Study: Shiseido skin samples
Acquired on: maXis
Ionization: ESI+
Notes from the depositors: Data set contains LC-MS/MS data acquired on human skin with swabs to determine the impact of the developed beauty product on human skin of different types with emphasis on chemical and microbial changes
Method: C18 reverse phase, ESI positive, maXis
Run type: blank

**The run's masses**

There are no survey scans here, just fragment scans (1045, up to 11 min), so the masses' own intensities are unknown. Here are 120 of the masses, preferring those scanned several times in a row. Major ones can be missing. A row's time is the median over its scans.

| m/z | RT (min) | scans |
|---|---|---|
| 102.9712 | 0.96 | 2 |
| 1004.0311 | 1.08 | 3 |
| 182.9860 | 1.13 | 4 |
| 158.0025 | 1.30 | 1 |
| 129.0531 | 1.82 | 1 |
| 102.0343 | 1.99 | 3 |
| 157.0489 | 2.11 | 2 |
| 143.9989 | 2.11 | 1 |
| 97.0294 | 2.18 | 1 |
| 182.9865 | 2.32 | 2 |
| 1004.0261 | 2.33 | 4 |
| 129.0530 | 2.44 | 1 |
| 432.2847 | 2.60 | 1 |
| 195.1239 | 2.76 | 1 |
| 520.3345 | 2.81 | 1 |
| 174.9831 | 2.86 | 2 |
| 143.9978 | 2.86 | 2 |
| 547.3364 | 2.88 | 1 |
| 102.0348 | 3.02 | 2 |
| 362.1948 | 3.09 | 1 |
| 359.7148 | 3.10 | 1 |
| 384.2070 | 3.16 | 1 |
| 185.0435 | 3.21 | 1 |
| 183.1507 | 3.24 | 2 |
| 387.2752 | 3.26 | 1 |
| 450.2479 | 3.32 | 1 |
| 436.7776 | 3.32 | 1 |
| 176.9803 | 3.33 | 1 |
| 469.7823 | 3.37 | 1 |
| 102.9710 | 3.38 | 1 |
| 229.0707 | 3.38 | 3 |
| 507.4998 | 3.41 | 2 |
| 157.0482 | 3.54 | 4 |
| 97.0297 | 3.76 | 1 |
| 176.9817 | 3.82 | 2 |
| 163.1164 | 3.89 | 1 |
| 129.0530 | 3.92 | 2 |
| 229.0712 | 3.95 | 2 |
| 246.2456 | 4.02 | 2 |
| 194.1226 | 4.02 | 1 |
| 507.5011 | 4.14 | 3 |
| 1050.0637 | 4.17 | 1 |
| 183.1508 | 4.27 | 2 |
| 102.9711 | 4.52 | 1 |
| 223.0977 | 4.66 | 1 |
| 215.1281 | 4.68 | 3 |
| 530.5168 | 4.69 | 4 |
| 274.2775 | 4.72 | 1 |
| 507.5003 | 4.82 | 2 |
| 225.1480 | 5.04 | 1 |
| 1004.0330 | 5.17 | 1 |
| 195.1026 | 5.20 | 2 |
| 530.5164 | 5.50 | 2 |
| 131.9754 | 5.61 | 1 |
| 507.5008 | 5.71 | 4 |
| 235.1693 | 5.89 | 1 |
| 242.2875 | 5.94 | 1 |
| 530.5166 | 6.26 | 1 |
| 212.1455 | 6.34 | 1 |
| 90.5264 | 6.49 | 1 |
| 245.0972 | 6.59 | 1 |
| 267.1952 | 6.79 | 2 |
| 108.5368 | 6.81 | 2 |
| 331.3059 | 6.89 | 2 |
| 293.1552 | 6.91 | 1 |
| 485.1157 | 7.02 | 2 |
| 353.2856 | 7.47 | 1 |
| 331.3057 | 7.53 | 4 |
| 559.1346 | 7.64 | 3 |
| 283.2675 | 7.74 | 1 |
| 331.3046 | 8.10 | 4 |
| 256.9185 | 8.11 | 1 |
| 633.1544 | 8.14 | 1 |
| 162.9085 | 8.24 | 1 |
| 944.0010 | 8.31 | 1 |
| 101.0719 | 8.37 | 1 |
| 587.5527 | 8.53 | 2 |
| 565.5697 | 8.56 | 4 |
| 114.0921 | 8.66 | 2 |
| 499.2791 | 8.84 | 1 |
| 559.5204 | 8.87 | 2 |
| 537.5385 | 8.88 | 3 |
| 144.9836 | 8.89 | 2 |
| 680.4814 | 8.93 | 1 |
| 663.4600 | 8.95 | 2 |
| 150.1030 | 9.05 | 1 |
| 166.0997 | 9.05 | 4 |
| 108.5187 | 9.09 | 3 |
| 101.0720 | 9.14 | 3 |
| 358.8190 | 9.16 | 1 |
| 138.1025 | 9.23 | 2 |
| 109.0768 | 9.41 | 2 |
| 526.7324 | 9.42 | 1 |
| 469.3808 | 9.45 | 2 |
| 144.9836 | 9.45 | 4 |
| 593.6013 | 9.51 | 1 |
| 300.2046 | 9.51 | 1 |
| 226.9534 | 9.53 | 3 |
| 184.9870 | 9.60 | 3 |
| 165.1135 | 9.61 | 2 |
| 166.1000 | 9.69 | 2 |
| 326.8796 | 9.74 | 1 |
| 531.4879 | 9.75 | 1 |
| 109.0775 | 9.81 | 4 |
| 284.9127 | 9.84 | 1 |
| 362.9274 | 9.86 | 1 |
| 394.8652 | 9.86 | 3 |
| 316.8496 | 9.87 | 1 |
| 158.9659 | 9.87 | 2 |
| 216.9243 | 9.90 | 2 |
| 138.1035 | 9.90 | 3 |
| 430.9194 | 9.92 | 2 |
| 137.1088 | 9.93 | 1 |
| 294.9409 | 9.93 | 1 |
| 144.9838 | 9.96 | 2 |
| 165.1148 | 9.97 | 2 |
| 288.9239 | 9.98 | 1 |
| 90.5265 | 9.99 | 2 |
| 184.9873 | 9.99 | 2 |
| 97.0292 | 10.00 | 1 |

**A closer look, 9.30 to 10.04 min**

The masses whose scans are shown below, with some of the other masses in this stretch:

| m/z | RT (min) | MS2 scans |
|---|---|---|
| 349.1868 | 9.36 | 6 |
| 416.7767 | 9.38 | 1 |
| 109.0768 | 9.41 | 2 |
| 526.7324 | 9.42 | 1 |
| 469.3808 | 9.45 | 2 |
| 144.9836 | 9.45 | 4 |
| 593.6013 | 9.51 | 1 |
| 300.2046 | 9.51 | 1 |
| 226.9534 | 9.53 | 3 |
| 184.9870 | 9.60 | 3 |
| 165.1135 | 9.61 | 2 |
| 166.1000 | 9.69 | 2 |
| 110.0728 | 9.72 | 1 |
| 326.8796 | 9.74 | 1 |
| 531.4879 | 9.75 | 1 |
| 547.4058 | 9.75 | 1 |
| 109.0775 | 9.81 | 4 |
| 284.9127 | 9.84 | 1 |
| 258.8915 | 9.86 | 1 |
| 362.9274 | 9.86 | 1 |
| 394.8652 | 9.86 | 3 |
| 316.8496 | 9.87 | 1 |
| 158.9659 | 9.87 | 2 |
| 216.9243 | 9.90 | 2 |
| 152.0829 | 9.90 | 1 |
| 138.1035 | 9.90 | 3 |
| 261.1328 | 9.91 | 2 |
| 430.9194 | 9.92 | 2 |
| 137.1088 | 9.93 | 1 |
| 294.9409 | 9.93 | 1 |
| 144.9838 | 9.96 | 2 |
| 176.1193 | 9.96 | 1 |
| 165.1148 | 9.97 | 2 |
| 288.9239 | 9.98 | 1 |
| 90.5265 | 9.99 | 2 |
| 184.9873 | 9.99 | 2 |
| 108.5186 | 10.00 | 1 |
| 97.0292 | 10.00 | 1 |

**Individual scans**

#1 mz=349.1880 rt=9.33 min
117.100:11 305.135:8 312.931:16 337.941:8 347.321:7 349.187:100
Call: Tentative composition C18H23F2N4O+. This scan alone may not settle the call.

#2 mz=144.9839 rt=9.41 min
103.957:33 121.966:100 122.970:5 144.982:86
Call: Tentative composition C5H2N2NaS+. This scan alone may not settle the call. Some main peaks are unassigned, so the spectrum may be mixed.

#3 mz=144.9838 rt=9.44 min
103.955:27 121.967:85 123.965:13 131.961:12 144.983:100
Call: Tentative composition C5H2N2NaS+. This scan alone may not settle the call. Some main peaks are unassigned, so the spectrum may be mixed.

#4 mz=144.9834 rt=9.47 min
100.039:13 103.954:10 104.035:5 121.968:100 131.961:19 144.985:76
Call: Tentative composition C5H2N2NaS+. Some main peaks are unassigned, so the spectrum may be mixed.

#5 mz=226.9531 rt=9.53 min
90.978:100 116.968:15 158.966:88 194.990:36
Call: Reads as salt cluster ion. This scan alone may not settle the call.

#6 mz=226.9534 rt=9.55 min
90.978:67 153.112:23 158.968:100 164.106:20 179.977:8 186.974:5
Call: Reads as salt cluster ion. This scan alone may not settle the call.

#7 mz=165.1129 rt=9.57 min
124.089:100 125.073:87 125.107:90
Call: Tentative composition C8H13N4+. This scan alone may not settle the call.

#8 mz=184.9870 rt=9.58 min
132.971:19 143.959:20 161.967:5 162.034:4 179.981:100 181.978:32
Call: Reads as inorganic or metal-containing ion. This scan alone may not settle the call.

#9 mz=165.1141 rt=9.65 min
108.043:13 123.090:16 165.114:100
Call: Ion C8H13N4+, likely [M+H]+ of C8H12N4; structure open. This scan alone may not settle the call.
Chance of each structure for C8H12N4 [M+H]+:
- 0.17 5,6,7,8-tetrahydroquinazoline-2,4-diamine, Nc1nc(N)c2c(n1)CCCC2
- 0.08 2-[4-(methylamino)phenyl]guanidine, CNc1ccc(N=C(N)N)cc1
- 0.04 1-[(E)-4-cyanohex-4-en-3-ylidene]guanidine, CC=C(C#N)C(CC)=NC(=N)N
- 0.71 none of these
Annotated peaks:
- 123.090 C7H11N2+
- 165.114 precursor

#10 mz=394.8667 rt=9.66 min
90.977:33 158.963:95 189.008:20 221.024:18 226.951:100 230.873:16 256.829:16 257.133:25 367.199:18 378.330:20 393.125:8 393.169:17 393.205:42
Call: Reads as inorganic or metal-containing ion.

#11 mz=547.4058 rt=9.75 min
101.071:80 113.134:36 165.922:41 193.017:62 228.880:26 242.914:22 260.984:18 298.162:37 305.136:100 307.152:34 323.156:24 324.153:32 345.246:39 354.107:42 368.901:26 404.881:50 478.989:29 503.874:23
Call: Tentative composition C33H55O6+. This scan alone may not settle the call. Some main peaks are unassigned, so the spectrum may be mixed.

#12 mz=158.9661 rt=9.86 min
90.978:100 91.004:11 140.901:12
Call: Reads as salt cluster ion. This scan alone may not settle the call.

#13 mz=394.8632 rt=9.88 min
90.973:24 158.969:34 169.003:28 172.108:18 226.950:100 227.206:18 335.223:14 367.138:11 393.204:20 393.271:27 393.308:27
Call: Probably not a sample metabolite as such: salt cluster ion, C3H7O8Cl2Na5K+. This scan alone may not settle the call.

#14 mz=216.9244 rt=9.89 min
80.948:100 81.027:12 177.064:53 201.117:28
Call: Probably not a sample metabolite as such: salt cluster ion, C2H2O4ClNa4+. This scan alone may not settle the call.

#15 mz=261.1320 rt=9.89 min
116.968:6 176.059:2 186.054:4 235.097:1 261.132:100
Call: Tentative composition C10H22NaO6+. This ion alone may not settle the call.

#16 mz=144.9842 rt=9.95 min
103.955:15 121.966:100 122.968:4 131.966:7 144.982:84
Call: Tentative composition C5H2N2NaS+. This scan alone may not settle the call. Some main peaks are unassigned, so the spectrum may be mixed.

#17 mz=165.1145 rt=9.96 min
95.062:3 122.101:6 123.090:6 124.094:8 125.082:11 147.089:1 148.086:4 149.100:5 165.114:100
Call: Tentative composition C8H13N4+. This scan alone may not settle the call.

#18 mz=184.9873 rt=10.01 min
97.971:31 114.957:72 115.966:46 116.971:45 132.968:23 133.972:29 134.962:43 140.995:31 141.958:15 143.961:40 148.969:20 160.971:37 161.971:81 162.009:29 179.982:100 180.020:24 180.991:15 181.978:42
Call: Reads as inorganic or metal-containing ion. This scan alone may not settle the call.

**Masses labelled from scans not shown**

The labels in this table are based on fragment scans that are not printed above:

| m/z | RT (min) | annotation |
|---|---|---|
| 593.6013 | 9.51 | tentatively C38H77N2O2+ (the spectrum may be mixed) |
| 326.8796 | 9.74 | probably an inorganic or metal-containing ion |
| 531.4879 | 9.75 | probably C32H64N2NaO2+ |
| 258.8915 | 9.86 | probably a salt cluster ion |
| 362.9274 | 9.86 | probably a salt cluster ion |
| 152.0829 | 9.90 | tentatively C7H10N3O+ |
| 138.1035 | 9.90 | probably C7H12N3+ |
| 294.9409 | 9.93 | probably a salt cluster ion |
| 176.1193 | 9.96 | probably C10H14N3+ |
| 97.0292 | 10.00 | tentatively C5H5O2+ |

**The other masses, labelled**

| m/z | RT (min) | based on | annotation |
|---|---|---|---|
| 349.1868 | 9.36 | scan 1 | tentatively C18H23F2N4O+ |
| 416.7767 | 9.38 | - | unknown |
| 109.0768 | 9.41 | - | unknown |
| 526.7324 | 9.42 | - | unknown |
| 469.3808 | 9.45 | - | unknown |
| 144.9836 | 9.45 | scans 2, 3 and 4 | tentatively C5H2N2NaS+ (the spectrum may be mixed) |
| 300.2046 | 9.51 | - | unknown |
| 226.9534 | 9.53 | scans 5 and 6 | probably a salt cluster ion |
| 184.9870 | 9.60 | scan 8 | probably an inorganic or metal-containing ion |
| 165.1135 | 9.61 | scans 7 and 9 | probably C8H12N4 [M+H]+ |
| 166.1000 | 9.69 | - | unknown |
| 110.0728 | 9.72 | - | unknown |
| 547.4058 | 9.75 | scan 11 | tentatively C33H55O6+ (the spectrum may be mixed) |
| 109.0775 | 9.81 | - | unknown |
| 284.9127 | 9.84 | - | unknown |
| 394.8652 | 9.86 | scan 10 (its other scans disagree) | probably an inorganic or metal-containing ion |
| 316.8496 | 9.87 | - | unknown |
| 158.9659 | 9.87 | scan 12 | probably a salt cluster ion |
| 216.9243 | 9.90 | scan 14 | probably a salt cluster ion |
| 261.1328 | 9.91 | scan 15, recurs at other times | tentatively C10H22NaO6+ (perhaps background, or a peak's tail) |
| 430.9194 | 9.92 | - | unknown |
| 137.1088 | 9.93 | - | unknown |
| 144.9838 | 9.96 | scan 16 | tentatively C5H2N2NaS+ (the spectrum may be mixed) |
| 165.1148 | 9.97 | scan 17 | tentatively C8H13N4+ |
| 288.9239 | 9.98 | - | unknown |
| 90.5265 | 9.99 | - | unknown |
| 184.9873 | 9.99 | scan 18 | probably an inorganic or metal-containing ion |
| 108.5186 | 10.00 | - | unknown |